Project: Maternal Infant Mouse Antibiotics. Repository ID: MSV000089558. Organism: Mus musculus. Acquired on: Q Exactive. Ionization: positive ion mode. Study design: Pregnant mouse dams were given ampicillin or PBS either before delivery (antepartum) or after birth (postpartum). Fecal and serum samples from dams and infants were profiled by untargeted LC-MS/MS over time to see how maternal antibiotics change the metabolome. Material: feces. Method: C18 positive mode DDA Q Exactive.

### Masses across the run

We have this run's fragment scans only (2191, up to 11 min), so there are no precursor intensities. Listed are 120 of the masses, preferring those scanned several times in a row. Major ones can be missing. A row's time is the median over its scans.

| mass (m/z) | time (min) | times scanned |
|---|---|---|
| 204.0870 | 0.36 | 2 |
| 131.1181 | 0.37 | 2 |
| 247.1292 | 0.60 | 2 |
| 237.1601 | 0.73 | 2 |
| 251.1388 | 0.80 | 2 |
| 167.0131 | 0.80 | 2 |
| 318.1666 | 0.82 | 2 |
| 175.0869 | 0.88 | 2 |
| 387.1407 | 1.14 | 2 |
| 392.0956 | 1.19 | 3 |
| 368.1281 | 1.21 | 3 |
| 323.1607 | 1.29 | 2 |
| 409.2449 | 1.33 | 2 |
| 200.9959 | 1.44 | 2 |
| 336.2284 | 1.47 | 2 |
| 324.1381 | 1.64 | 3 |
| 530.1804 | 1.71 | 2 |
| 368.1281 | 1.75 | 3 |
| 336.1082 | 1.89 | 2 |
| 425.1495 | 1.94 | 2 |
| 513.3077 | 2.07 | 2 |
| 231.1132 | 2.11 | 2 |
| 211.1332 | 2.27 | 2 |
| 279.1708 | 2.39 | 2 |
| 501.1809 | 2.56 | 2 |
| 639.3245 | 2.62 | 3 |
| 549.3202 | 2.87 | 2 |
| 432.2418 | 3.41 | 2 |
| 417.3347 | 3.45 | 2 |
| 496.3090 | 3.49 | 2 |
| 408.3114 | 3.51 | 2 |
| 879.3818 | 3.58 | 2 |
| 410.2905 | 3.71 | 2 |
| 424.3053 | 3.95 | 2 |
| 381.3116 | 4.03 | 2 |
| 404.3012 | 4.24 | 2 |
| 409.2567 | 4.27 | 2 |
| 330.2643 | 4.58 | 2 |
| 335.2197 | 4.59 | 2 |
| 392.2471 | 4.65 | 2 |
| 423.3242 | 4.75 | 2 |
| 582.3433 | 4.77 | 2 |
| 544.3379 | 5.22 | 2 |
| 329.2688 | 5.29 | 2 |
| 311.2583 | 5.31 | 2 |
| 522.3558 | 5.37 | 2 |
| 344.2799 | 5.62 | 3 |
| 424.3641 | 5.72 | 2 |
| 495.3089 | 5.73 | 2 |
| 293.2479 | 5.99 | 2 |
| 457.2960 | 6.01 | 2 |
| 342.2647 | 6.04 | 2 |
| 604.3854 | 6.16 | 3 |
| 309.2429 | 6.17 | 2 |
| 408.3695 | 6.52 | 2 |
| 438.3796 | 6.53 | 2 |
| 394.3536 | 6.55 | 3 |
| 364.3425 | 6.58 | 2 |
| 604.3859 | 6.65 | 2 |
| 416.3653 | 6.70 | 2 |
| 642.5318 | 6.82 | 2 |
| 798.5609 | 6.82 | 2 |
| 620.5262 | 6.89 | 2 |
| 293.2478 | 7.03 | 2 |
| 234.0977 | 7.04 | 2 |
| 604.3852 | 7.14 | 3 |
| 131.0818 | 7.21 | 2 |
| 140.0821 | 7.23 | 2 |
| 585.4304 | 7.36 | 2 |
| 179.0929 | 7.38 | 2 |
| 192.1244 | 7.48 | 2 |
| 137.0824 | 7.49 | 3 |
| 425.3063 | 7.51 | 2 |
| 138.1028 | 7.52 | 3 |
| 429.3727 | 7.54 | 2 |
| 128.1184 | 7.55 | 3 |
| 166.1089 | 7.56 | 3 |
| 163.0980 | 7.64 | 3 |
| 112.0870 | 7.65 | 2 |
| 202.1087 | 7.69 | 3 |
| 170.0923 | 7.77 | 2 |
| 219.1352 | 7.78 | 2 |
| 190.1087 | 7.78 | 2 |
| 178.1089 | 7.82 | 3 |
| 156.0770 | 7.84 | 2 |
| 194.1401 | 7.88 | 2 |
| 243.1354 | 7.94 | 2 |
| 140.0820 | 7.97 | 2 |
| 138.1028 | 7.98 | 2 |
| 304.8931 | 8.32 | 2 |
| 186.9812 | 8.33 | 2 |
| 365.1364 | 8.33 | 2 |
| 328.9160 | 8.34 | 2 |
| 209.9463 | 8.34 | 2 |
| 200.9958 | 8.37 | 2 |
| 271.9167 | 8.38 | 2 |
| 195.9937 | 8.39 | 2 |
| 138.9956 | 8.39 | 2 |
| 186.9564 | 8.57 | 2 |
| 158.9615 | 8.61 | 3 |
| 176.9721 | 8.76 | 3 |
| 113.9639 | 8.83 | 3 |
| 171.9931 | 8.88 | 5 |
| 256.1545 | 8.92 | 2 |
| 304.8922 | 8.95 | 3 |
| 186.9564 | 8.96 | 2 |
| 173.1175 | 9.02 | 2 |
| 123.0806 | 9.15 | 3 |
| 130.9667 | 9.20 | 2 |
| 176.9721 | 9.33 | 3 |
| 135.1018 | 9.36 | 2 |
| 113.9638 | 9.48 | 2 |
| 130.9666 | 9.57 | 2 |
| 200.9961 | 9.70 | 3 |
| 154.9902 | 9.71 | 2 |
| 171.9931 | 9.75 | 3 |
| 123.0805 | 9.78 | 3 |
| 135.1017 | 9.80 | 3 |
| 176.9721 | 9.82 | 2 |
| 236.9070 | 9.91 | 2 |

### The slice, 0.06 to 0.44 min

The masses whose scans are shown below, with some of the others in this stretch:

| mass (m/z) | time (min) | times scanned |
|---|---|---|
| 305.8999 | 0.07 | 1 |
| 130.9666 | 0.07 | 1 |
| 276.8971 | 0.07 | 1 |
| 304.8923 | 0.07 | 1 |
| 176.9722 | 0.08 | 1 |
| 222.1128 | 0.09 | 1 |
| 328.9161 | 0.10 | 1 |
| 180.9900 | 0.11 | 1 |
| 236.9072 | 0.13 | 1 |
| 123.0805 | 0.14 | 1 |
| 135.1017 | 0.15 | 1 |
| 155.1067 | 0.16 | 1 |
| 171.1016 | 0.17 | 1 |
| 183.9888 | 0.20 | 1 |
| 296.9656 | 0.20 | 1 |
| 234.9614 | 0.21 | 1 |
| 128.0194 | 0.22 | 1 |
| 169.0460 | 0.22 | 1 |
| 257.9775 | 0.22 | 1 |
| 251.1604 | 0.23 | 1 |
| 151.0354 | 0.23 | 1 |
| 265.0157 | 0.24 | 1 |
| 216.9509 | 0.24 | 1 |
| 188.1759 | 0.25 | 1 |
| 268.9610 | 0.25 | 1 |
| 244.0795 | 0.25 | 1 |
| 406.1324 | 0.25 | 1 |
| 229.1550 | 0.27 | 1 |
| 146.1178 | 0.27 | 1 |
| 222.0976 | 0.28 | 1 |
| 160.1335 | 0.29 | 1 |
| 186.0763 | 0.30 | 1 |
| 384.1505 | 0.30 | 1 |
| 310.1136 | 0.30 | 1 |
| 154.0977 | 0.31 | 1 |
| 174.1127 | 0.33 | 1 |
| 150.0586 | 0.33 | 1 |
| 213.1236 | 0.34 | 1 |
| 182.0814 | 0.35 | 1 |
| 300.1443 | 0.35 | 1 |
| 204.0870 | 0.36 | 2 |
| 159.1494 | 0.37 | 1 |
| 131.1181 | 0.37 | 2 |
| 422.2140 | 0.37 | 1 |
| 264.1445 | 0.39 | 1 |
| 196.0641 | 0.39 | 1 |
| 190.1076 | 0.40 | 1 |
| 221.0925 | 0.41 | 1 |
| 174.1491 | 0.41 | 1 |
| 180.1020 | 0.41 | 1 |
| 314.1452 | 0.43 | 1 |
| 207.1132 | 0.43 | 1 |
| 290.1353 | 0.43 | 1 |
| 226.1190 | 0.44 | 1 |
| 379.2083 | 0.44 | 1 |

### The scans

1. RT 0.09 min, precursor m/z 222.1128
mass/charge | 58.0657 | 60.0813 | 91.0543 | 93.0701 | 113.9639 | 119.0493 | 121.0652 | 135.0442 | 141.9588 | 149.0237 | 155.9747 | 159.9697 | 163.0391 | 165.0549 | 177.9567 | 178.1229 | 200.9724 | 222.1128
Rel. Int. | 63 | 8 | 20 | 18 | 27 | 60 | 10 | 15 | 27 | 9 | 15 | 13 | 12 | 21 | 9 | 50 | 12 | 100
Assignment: Composition C12H16NO3+; not identified further.
Fragment ions:
58.0657 = C3H8N+
60.0813 = C3H10N+
91.0543 = C7H7+
93.0701 = C7H9+
119.0493 = C8H7O+
121.0652 = C8H9O+
135.0442 = C8H7O2+
149.0237 = C8H5O3+
163.0391 = C9H7O3+
165.0549 = C9H9O3+
178.1229 = C11H16NO+
222.1128 = C12H16NO3+ precursor

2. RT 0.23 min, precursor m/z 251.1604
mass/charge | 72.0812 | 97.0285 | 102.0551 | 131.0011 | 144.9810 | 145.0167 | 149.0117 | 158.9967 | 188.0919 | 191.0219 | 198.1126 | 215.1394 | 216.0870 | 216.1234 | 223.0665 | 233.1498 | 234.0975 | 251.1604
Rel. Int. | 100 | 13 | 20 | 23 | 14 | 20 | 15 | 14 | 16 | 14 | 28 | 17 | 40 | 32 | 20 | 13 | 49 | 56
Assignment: Ion C10H23N2O5+, likely [M+H]+ of C10H22N2O5; structure open. Likely class: Organooxygen compounds.
Chance of each structure for C10H22N2O5 [M+H]+:
NCCCCNCC(=O)C(O)C(O)C(O)CO (in silico), p=0.04
NCCCCNCC1(O)OCC(O)C(O)C1O (in silico), p=0.03
NCCCCNCC1(O)OC(CO)C(O)C1O (in silico), p=0.03
other, p=0.90
Fragment ions:
72.0812 = C4H10N+
97.0285 = C5H5O2+
102.0551 = C4H8NO2+
188.0919 = C8H14NO4+
198.1126 = C10H16NO3+
215.1394 = C10H19N2O3+
216.1234 = C10H18NO4+
233.1498 = C10H21N2O4+
251.1604 = C10H23N2O5+ precursor

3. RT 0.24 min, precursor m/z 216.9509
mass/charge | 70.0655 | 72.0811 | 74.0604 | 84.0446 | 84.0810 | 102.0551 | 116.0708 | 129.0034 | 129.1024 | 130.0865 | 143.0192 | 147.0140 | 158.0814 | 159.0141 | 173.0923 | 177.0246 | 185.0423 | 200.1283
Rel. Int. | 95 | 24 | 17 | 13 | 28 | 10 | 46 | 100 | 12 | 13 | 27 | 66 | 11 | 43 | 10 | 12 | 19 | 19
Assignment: Likely inorganic or metal-containing ion. This scan alone may not settle the call.

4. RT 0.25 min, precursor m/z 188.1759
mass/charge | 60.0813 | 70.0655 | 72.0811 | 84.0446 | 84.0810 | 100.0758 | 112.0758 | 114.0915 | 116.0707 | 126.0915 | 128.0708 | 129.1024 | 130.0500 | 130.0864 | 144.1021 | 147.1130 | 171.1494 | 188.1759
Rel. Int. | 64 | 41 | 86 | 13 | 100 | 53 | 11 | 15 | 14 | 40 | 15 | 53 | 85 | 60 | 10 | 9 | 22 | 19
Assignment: Composition C9H22N3O+; not identified further.
Chance of each structure:
N1-Acetylspermidine, CC(=O)NCCCNCCCCN as [M+H]+, p=0.15
C[N+](C)(C)CC(=O)NCCCCN as [M]+ (in silico), p=0.11
other, p=0.74
Fragment ions:
60.0813 = C3H10N+
70.0655 = C4H8N+
72.0811 = C4H10N+
84.0446 = C4H6NO+
84.0810 = C5H10N+
100.0758 = C5H10NO+
114.0915 = C6H12NO+
129.1024 = C6H13N2O+
171.1494 = C9H19N2O+
188.1759 = C9H22N3O+ precursor

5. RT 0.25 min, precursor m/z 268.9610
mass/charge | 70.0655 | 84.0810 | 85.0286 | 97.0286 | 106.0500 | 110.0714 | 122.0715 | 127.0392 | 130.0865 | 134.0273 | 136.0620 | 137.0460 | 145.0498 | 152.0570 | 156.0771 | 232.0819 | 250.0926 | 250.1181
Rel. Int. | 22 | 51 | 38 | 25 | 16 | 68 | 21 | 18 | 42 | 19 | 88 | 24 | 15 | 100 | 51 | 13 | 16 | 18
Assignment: Fragments with one fitting formula: 85.0286 C4H5O2+. Formula: undetermined. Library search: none.

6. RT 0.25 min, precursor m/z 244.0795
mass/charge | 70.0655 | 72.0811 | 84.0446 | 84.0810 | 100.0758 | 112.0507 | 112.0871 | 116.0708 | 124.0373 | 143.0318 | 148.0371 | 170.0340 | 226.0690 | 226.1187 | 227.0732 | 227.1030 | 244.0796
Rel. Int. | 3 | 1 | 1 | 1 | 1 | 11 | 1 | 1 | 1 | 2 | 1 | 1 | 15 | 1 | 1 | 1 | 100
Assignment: Composition C8H15NNaO6+; not identified further. Likely class: Organooxygen compounds. May be an in-source fragment.
Fragment ions:
70.0655 = C4H8N+
72.0811 = C4H10N+
84.0446 = C4H6NO+
84.0810 = C5H10N+
116.0708 = C5H10NO2+
124.0373 = C4H7NNaO2+
143.0318 = C4H8NaO4+
226.0690 = C8H13NNaO5+
244.0796 = C8H15NNaO6+ precursor

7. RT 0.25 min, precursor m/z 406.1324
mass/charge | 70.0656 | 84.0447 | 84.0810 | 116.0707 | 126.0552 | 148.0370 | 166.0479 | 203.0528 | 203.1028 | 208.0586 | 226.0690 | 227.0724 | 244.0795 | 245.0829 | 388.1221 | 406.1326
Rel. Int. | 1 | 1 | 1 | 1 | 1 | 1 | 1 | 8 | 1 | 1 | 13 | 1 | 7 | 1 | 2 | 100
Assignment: Ion C14H25NNaO11+, likely [M+Na]+ of C14H25NO11; structure open. Likely class: Organooxygen compounds.
Chance of each structure for C14H25NO11 [M+Na]+:
Glycan Lacto-N-biose, CC(=O)NC1C(O)OC(CO)C(O)C1OC1OC(CO)C(O)C(O)C1O, p=0.17
CC(=O)NC1C(CO)OC(O)C(O)C1OC1OC(CO)C(O)C(O)C1O, p=0.08
CC(=O)NC1C(O)OC(CO)C(O)C1OC1(CO)OC(CO)C(O)C1O, p=0.07
GlcNAcbeta1-3Galbeta, CC(=O)NC1C(OC2C(O)C(O)OC(CO)C2O)OC(CO)C(O)C1O, p=0.05
Gal.beta.1-4GlcNAc, CC(=O)NC1C(O)OC(CO)C(OC2OC(CO)C(O)C(O)C2O)C1O, p=0.04
other, p=0.59
Fragment ions:
70.0656 = C4H8N+
84.0447 = C4H6NO+
84.0810 = C5H10N+
116.0707 = C5H10NO2+
126.0552 = C6H8NO2+
148.0370 = C6H7NNaO2+
166.0479 = C6H9NNaO3+
203.0528 = C6H12NaO6+
208.0586 = C8H11NNaO4+
226.0690 = C8H13NNaO5+
244.0795 = C8H15NNaO6+
388.1221 = C14H23NNaO10+
406.1326 = C14H25NNaO11+ precursor

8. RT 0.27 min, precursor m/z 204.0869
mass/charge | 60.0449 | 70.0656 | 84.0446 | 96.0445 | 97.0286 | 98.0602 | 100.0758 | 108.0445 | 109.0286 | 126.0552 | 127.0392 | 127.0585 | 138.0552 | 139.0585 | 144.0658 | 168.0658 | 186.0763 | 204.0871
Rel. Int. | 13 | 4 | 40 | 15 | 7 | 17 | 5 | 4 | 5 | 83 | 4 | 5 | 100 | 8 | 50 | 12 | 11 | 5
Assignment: Composition C8H14NO5+; not identified further. Likely class: Organooxygen compounds.
Fragment ions:
60.0449 = C2H6NO+
84.0446 = C4H6NO+
96.0445 = C5H6NO+
97.0286 = C5H5O2+
98.0602 = C5H8NO+
100.0758 = C5H10NO+
109.0286 = C6H5O2+
126.0552 = C6H8NO2+
127.0392 = C6H7O3+
138.0552 = C7H8NO2+
144.0658 = C6H10NO3+
168.0658 = C8H10NO3+
186.0763 = C8H12NO4+
204.0871 = C8H14NO5+ precursor

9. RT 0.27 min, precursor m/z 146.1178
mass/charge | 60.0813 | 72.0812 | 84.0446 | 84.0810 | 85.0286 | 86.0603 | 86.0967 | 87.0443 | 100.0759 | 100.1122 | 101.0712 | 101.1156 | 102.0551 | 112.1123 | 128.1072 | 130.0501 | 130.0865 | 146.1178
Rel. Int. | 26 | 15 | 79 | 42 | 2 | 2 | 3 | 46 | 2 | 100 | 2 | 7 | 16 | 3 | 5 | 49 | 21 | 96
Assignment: Composition C7H16NO2+; not identified further. Likely class: Carboxylic acids and derivatives.
Fragment ions:
60.0813 = C3H10N+
72.0812 = C4H10N+
84.0446 = C4H6NO+
84.0810 = C5H10N+
87.0443 = C4H7O2+
100.1122 = C6H14N+
102.0551 = C4H8NO2+
128.1072 = C7H14NO+
130.0865 = C6H12NO2+
146.1178 = C7H16NO2+ precursor

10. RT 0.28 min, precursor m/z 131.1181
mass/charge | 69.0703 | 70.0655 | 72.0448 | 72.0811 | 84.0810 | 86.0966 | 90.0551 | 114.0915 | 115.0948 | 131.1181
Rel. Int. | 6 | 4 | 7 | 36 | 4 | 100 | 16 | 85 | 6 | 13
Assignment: Composition C6H15N2O+; not identified further. This scan alone may not settle the call.
Chance of each structure for C6H14N2O [M+H]+:
N-acetylputrescine, CC(=O)NCCCCN, p=0.16
N-(5-aminopentyl)formamide, NCCCCCNC=O, p=0.03
other, p=0.81
Fragment ions:
69.0703 = C5H9+
72.0448 = C3H6NO+
72.0811 = C4H10N+
86.0966 = C5H12N+
114.0915 = C6H12NO+
131.1181 = C6H15N2O+ precursor

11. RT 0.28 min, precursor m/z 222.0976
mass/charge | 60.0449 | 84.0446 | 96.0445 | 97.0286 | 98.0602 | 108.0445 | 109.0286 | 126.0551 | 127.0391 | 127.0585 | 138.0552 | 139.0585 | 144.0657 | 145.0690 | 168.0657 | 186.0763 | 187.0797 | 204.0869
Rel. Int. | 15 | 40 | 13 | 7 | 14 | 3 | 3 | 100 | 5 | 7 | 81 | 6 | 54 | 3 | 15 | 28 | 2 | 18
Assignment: N-acetylglucosamine, C8H15NO6, [M+H]+, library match (level 2). SMILES CC(O)=NC1C(O)OC(CO)C(O)C1O The isomer N-Acetyl-D-Mannosamine (CC(=O)NC(C=O)C(O)C(O)C(O)CO) fits about as well. Compound class: Organic oxygen compounds / Organooxygen compounds.
Fragment ions:
60.0449 = C2H6NO+
84.0446 = C4H6NO+
96.0445 = C5H6NO+
97.0286 = C5H5O2+
98.0602 = C5H8NO+
108.0445 = C6H6NO+
109.0286 = C6H5O2+
126.0551 = C6H8NO2+
127.0391 = C6H7O3+
138.0552 = C7H8NO2+
144.0657 = C6H10NO3+
168.0657 = C8H10NO3+
186.0763 = C8H12NO4+
204.0869 = C8H14NO5+

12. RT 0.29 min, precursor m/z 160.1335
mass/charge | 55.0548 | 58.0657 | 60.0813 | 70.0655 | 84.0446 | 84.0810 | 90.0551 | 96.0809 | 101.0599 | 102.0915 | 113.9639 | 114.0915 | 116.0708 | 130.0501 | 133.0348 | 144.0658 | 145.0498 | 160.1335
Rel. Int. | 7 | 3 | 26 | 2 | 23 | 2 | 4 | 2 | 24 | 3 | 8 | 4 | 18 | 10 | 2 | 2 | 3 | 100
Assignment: Composition C8H18NO2+; not identified further.
Fragment ions:
55.0548 = C4H7+
58.0657 = C3H8N+
60.0813 = C3H10N+
70.0655 = C4H8N+
84.0446 = C4H6NO+
84.0810 = C5H10N+
90.0551 = C3H8NO2+
96.0809 = C6H10N+
101.0599 = C5H9O2+
102.0915 = C5H12NO+
114.0915 = C6H12NO+
116.0708 = C5H10NO2+
160.1335 = C8H18NO2+ precursor

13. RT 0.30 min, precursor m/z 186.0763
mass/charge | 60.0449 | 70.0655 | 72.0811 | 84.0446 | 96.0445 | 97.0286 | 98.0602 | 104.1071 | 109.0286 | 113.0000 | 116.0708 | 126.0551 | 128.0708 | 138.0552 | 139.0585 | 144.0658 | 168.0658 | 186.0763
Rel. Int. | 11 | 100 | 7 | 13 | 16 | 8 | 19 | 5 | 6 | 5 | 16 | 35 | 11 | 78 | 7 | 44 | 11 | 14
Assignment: Comes out with scan 11, and together they fit one molecule, C8H15NO6, as [M+H]+ there and [M+H-2H2O]+ here. The ion is then C8H12NO4+.
Fragment ions:
60.0449 = C2H6NO+
70.0655 = C4H8N+
72.0811 = C4H10N+
84.0446 = C4H6NO+
96.0445 = C5H6NO+
97.0286 = C5H5O2+
98.0602 = C5H8NO+
109.0286 = C6H5O2+
116.0708 = C5H10NO2+
126.0551 = C6H8NO2+
128.0708 = C6H10NO2+
138.0552 = C7H8NO2+
144.0658 = C6H10NO3+
168.0658 = C8H10NO3+
186.0763 = C8H12NO4+ precursor

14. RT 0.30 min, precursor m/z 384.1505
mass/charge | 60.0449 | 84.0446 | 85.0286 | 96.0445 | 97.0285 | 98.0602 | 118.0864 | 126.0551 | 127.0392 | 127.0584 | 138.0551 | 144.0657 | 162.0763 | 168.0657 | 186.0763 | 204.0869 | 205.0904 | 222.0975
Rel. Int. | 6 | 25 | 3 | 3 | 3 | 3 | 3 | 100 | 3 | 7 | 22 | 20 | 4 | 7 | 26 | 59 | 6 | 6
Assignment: Elutes with scan 7, and together they fit one molecule, C14H25NO11, as [M+Na]+ there and [M+H]+ here. Gal.beta.1-4GlcNAc, CC(=O)NC1C(O)OC(CO)C(OC2OC(CO)C(O)C(O)C2O)C1O or a close isomer (C14H25NO11, [M+H]+). Likely class: Organooxygen compounds.
Chance of each structure for C14H25NO11 [M+H]+:
Gal.beta.1-4GlcNAc, CC(=O)NC1C(O)OC(CO)C(OC2OC(CO)C(O)C(O)C2O)C1O, p=0.27
Glycan Lacto-N-biose, CC(=O)NC1C(O)OC(CO)C(O)C1OC1OC(CO)C(O)C(O)C1O, p=0.14
beta-Galp-(1->6)-GlcNAcp, CC(=O)NC1C(O)OC(COC2OC(CO)C(O)C(O)C2O)C(O)C1O, p=0.07
beta-GalpNAc-(1->2)-Galp, CC(=O)NC1C(OC2C(O)OC(CO)C(O)C2O)OC(CO)C(O)C1O, p=0.03
other, p=0.49
Fragment ions:
60.0449 = C2H6NO+
84.0446 = C4H6NO+
126.0551 = C6H8NO2+
138.0551 = C7H8NO2+
144.0657 = C6H10NO3+
162.0763 = C6H12NO4+
168.0657 = C8H10NO3+
186.0763 = C8H12NO4+
204.0869 = C8H14NO5+
222.0975 = C8H16NO6+

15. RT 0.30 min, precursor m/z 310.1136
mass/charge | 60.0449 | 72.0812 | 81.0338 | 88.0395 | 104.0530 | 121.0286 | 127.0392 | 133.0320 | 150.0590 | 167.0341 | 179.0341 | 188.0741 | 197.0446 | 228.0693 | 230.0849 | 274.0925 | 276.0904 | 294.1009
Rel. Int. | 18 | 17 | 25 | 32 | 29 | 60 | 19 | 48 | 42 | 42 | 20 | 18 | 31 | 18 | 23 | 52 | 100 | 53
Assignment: Ion C11H20NO9+, likely [M+H]+ of C11H19NO9; structure open.
Chance of each structure for C11H19NO9 [M+H]+:
N-acetylneuraminate, CC(=O)NC1C(O)CC(O)(C(=O)O)OC1C(O)C(O)CO, p=0.11
Aceneuramic acid, CC(=O)NC(C(O)CC(=O)C(=O)O)C(O)C(O)C(O)CO, p=0.08
CC(=O)NC(C(O)C(O)CO)C1OC(O)(C(=O)O)CC1O, p=0.06
CC(=O)NC1C(O)CC(O)(C(=O)O)OC(C(O)CO)C1O, p=0.05
CC(=O)NC1CC(O)(C(=O)O)OC(C(O)C(O)CO)C1O, p=0.03
other, p=0.67
Fragment ions:
60.0449 = C2H6NO+
72.0812 = C4H10N+
81.0338 = C5H5O+
88.0395 = C3H6NO2+
121.0286 = C7H5O2+
127.0392 = C6H7O3+
167.0341 = C8H7O4+
179.0341 = C9H7O4+
197.0446 = C9H9O5+
274.0925 = C11H16NO7+

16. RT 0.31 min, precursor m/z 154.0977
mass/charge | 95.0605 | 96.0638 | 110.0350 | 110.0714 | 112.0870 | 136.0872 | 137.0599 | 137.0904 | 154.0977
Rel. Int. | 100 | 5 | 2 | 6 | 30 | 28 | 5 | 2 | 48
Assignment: [M+H]+ of C7H11N3O, probably N-Acetylhistamine, CC(=O)NCCc1c[nH]cn1.
Chance of each structure for C7H11N3O [M+H]+:
N-Acetylhistamine, CC(=O)NCCc1c[nH]cn1, p=0.87
other, p=0.13
Fragment ions:
95.0605 = C5H7N2+ (*CCc1c[nH]cn1)
110.0714 = C5H8N3+
112.0870 = C5H10N3+
136.0872 = C7H10N3+
154.0977 = C7H12N3O+ precursor

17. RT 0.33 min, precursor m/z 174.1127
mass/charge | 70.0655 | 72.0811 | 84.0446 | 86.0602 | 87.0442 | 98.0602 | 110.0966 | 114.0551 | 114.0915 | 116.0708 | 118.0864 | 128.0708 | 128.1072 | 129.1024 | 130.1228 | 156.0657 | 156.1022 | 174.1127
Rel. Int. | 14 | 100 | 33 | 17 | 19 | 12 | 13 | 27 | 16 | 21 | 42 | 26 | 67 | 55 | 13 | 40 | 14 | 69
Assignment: Ion C8H16NO3+, likely [M+H]+ of C8H15NO3; structure open.
Fragment ions:
70.0655 = C4H8N+
72.0811 = C4H10N+
84.0446 = C4H6NO+
86.0602 = C4H8NO+
87.0442 = C4H7O2+
98.0602 = C5H8NO+
110.0966 = C7H12N+
114.0551 = C5H8NO2+
114.0915 = C6H12NO+
116.0708 = C5H10NO2+
118.0864 = C5H12NO2+
128.0708 = C6H10NO2+
128.1072 = C7H14NO+
130.1228 = C7H16NO+
156.1022 = C8H14NO2+
174.1127 = C8H16NO3+ precursor

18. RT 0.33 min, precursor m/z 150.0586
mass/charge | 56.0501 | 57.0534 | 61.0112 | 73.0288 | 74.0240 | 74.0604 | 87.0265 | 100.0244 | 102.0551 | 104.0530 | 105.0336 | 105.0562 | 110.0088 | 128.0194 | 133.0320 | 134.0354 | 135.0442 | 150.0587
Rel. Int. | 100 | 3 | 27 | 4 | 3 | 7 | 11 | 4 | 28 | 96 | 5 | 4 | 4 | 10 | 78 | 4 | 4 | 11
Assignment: [M+H]+ of Methionine (C5H11NO2S); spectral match. CSCCC(N)C(=O)O. (Organic acids and derivatives / Carboxylic acids and derivatives).
Fragment ions:
56.0501 = C3H6N+
61.0112 = C2H5S+
74.0240 = C2H4NO2+
74.0604 = C3H8NO+
87.0265 = C4H7S+
102.0551 = C4H8NO2+
104.0530 = C4H10NS+
133.0320 = C5H9O2S+
150.0587 = C5H12NO2S+ precursor

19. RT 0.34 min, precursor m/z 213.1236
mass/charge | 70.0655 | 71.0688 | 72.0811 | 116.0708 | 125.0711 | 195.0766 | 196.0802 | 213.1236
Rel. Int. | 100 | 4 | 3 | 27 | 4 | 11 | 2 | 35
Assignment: [M+H]+ of C10H16N2O3; probably Pro-Pro, O=C(O)C1CCCN1C(=O)C1CCCN1 or a near isomer. Likely class: Carboxylic acids and derivatives.
Fragment ions:
70.0655 = C4H8N+
116.0708 = C5H10NO2+
213.1236 = C10H17N2O3+ precursor

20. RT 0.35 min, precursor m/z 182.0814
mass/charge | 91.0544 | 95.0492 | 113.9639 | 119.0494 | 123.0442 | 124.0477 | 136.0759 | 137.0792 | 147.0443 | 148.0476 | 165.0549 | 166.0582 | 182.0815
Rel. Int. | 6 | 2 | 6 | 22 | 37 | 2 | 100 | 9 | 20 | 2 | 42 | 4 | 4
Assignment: Level 2: Tyrosine | C9H11NO3 | [M+H]+ | NC(Cc1ccc(O)cc1)C(=O)O. Belongs to Organic acids and derivatives > Carboxylic acids and derivatives.
Fragment ions:
91.0544 = C7H7+
95.0492 = C6H7O+
119.0494 = C8H7O+
123.0442 = C7H7O2+
136.0759 = C8H10NO+
147.0443 = C9H7O2+
165.0549 = C9H9O3+
182.0815 = C9H12NO3+ precursor

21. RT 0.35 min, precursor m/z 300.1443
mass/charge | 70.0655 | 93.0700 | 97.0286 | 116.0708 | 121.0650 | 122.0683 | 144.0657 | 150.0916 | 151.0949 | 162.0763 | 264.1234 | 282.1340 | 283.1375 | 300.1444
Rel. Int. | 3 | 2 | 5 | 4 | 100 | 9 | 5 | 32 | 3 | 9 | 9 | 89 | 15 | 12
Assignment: Ion C14H22NO6+, likely [M+H]+ of C14H21NO6; structure open.
Chance of each structure for C14H21NO6 [M+H]+:
OCC1OC(O)(CNCCc2ccc(O)cc2)C(O)C1O (in silico), p=0.07
O=C(CNCCc1ccc(O)cc1)C(O)C(O)C(O)CO (in silico), p=0.07
other, p=0.86
Fragment ions:
97.0286 = C5H5O2+
116.0708 = C5H10NO2+
121.0650 = C8H9O+
144.0657 = C6H10NO3+
150.0916 = C9H12NO+
162.0763 = C6H12NO4+
264.1234 = C14H18NO4+
282.1340 = C14H20NO5+
300.1444 = C14H22NO6+ precursor

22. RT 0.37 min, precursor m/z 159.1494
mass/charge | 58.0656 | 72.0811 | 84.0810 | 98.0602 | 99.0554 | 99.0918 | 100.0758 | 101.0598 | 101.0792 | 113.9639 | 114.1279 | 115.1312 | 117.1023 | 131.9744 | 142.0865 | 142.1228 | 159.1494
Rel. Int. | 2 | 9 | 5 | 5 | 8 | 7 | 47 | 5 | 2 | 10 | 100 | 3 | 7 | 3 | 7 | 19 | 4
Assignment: Ion C8H19N2O+, likely [M+H]+ of C8H18N2O; structure open.
Fragment ions:
72.0811 = C4H10N+
84.0810 = C5H10N+
99.0918 = C5H11N2+
100.0758 = C5H10NO+
114.1279 = C7H16N+
117.1023 = C5H13N2O+
142.1228 = C8H16NO+
159.1494 = C8H19N2O+ precursor

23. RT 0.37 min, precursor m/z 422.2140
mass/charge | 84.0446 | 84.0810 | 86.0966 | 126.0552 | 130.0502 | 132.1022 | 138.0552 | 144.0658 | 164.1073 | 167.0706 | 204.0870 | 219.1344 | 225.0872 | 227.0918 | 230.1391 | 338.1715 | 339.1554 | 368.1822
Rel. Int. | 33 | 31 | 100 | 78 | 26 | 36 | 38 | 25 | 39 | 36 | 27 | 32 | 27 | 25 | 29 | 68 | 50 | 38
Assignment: Ion C17H32N3O9+, likely [M+H]+ of C17H31N3O9; structure open. Likely class: Carboxylic acids and derivatives.
Fragment ions:
84.0446 = C4H6NO+
84.0810 = C5H10N+
86.0966 = C5H12N+
126.0552 = C6H8NO2+
130.0502 = C5H8NO3+
132.1022 = C6H14NO2+
138.0552 = C7H8NO2+
144.0658 = C6H10NO3+
164.1073 = C10H14NO+
167.0706 = C9H11O3+
204.0870 = C8H14NO5+
219.1344 = C9H19N2O4+
225.0872 = C10H13N2O4+
227.0918 = C11H15O5+
230.1391 = C11H20NO4+
338.1715 = C16H24N3O5+
339.1554 = C16H23N2O6+
368.1822 = C17H26N3O6+

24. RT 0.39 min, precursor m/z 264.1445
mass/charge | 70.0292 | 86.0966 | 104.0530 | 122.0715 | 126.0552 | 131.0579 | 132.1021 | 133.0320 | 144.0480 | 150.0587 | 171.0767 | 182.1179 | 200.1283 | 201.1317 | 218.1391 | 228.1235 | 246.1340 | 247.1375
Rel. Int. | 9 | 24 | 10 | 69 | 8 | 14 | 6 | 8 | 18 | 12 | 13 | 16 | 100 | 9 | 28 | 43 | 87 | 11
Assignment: Ion C11H22NO6+, likely [M+H]+ of C11H21NO6; structure open. Likely class: Carboxylic acids and derivatives.
Chance of each structure for C11H21NO6 [M+H]+:
CC(C)CC(NCC(=O)C(O)C(O)CO)C(=O)O, p=0.19
CC(C)CC(NCC1(O)OCC(O)C1O)C(=O)O (in silico), p=0.06
other, p=0.75
Fragment ions:
70.0292 = C3H4NO+
86.0966 = C5H12N+
126.0552 = C6H8NO2+
132.1021 = C6H14NO2+
182.1179 = C10H16NO2+
200.1283 = C10H18NO3+
218.1391 = C10H20NO4+
228.1235 = C11H18NO4+
246.1340 = C11H20NO5+

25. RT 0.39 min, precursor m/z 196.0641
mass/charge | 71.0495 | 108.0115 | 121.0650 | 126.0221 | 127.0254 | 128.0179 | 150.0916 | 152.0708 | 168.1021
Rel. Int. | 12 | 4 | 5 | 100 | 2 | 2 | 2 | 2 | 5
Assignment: Ion C6H14NO4S+, likely [M+H]+ of C6H13NO4S; structure open.
Chance of each structure for C6H13NO4S [M+H]+:
2-(butanoylamino)ethanesulfonic acid, CCCC(=O)NCCS(=O)(=O)O (in silico), p=0.14
other, p=0.86
Fragment ions:
71.0495 = C4H7O+
126.0221 = C2H8NO3S+

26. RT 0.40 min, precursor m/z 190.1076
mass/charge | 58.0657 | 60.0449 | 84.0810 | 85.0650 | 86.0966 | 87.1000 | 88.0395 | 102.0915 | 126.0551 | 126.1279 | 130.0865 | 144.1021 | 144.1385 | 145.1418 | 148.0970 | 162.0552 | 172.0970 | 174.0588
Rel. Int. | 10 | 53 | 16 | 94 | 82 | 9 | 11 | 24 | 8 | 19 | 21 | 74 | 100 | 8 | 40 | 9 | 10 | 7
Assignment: Composition C8H16NO4+; not identified further. Likely class: Carboxylic acids and derivatives.
Fragment ions:
58.0657 = C3H8N+
60.0449 = C2H6NO+
84.0810 = C5H10N+
85.0650 = C5H9O+
86.0966 = C5H12N+
88.0395 = C3H6NO2+
102.0915 = C5H12NO+
126.0551 = C6H8NO2+
130.0865 = C6H12NO2+
144.1021 = C7H14NO2+
148.0970 = C6H14NO3+
172.0970 = C8H14NO3+

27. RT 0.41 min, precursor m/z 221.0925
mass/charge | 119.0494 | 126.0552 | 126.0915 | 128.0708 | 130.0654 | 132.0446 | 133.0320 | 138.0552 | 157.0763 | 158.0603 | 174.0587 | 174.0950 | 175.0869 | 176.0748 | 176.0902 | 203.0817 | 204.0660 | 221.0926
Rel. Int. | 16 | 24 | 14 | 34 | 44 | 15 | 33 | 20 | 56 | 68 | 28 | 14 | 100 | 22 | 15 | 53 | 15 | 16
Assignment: Ion C11H13N2O3+, likely [M+H]+ of C11H12N2O3; structure open.
Chance of each structure for C11H12N2O3 [M+H]+:
Oxindolylalanine, NC(CC1C(=O)Nc2ccccc21)C(=O)O, p=0.27
O=CC1CC2(O)c3ccccc3NC2(O)N1, p=0.06
other, p=0.67
Fragment ions:
119.0494 = C8H7O+
126.0552 = C6H8NO2+
128.0708 = C6H10NO2+
130.0654 = C9H8N+
132.0446 = C8H6NO+
138.0552 = C7H8NO2+
157.0763 = C10H9N2+
158.0603 = C10H8NO+
175.0869 = C10H11N2O+
203.0817 = C11H11N2O2+
204.0660 = C11H10NO3+
221.0926 = C11H13N2O3+ precursor

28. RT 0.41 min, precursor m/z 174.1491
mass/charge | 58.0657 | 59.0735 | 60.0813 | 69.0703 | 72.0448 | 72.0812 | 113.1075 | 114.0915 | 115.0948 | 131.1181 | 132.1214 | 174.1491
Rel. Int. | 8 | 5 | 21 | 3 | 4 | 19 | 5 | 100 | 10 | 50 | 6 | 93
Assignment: Composition C9H20NO2+; not identified further.
Fragment ions:
58.0657 = C3H8N+
60.0813 = C3H10N+
72.0812 = C4H10N+
114.0915 = C6H12NO+
174.1491 = C9H20NO2+ precursor

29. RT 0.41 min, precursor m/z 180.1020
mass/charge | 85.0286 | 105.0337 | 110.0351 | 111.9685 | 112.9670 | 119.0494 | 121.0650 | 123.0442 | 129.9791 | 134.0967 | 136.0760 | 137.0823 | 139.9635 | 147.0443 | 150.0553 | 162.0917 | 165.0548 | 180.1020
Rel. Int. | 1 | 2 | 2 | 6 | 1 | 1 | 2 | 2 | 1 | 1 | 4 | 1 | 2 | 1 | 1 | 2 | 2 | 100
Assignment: Ion C10H14NO2+, likely [M+H]+ of C10H13NO2; structure open.

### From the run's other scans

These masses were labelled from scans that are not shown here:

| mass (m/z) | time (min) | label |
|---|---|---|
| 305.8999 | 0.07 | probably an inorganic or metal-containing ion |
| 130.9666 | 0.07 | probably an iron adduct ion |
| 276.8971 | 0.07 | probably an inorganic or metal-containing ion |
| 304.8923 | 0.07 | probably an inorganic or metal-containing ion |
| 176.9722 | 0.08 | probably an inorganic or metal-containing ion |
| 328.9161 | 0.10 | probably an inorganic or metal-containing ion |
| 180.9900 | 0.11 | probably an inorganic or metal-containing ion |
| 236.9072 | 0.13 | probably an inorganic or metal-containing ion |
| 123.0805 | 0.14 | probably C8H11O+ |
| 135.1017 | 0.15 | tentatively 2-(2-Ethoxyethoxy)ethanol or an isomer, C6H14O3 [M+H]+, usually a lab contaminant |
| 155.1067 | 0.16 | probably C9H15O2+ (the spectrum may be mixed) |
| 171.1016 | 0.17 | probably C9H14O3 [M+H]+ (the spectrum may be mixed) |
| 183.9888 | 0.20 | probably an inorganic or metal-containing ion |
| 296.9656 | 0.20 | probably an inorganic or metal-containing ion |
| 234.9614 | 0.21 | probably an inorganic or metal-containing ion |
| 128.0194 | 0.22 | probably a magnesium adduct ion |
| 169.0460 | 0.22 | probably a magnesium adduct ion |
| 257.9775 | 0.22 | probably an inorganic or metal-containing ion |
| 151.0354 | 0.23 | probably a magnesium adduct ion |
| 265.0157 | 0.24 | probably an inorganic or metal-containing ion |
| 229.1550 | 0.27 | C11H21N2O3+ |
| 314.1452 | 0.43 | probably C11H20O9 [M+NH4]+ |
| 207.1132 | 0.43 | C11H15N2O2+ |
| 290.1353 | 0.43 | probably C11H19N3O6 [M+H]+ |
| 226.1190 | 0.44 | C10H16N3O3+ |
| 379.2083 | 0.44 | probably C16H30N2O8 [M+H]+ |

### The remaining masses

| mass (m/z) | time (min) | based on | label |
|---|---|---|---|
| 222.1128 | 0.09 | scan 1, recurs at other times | C12H16NO3+ (perhaps background, or a peak's tail) |
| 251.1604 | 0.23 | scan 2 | probably C10H22N2O5 [M+H]+ |
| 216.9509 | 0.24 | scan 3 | probably an inorganic or metal-containing ion |
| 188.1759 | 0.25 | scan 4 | C9H22N3O+ |
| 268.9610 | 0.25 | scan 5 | unlabelled |
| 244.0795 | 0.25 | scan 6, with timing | probably [M+Na]+ of the molecule that gives 222.0976 (putatively N-acetylglucosamine or an isomer) |
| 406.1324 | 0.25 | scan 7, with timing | probably [M+Na]+ of the molecule that gives 384.1505 (Gal.beta.1-4GlcNAc or an isomer) |
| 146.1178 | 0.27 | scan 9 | C7H16NO2+ |
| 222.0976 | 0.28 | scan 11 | putatively N-acetylglucosamine or an isomer, C8H15NO6 [M+H]+ |
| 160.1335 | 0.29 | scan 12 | C8H18NO2+ |
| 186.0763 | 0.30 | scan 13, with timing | probably [M+H-2H2O]+ of the molecule that gives 222.0976 (putatively N-acetylglucosamine or an isomer) |
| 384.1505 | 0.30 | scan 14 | Gal.beta.1-4GlcNAc or an isomer, C14H25NO11 [M+H]+ |
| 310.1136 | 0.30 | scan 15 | probably C11H19NO9 [M+H]+ |
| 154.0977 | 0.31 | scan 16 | likely N-Acetylhistamine, C7H11N3O [M+H]+ |
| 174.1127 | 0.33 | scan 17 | probably C8H15NO3 [M+H]+ |
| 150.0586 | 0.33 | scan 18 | putatively Methionine, C5H11NO2S [M+H]+ |
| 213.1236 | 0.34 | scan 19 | likely Pro-Pro or an isomer, C10H16N2O3 [M+H]+ |
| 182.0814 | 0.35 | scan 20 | putatively Tyrosine, C9H11NO3 [M+H]+ |
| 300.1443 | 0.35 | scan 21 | probably C14H21NO6 [M+H]+ |
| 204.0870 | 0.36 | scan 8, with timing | probably [M+H-H2O]+ of the molecule that gives 222.0976 (putatively N-acetylglucosamine or an isomer) |
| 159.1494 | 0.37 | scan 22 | probably C8H18N2O [M+H]+ |
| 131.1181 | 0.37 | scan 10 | probably C6H15N2O+ |
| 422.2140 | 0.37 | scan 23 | probably C17H31N3O9 [M+H]+ |
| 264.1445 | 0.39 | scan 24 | probably C11H21NO6 [M+H]+ |
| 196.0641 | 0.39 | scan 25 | probably C6H13NO4S [M+H]+ |
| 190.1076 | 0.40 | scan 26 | C8H16NO4+ |
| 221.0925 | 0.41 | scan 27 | probably C11H12N2O3 [M+H]+ |
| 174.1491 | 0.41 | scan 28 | C9H20NO2+ |
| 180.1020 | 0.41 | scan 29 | probably C10H13NO2 [M+H]+ |

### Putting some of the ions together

- At 0.28 min, 4 masses probably come from one molecule, putatively N-acetylglucosamine or an isomer (C8H15NO6): 222.0976 [M+H]+, 244.0795 [M+Na]+, 204.0870 [M+H-H2O]+ and 186.0763 [M+H-2H2O]+.
- At 0.30 min, 2 masses probably come from one molecule, Gal.beta.1-4GlcNAc or an isomer (C14H25NO11): 384.1505 [M+H]+ and 406.1324 [M+Na]+.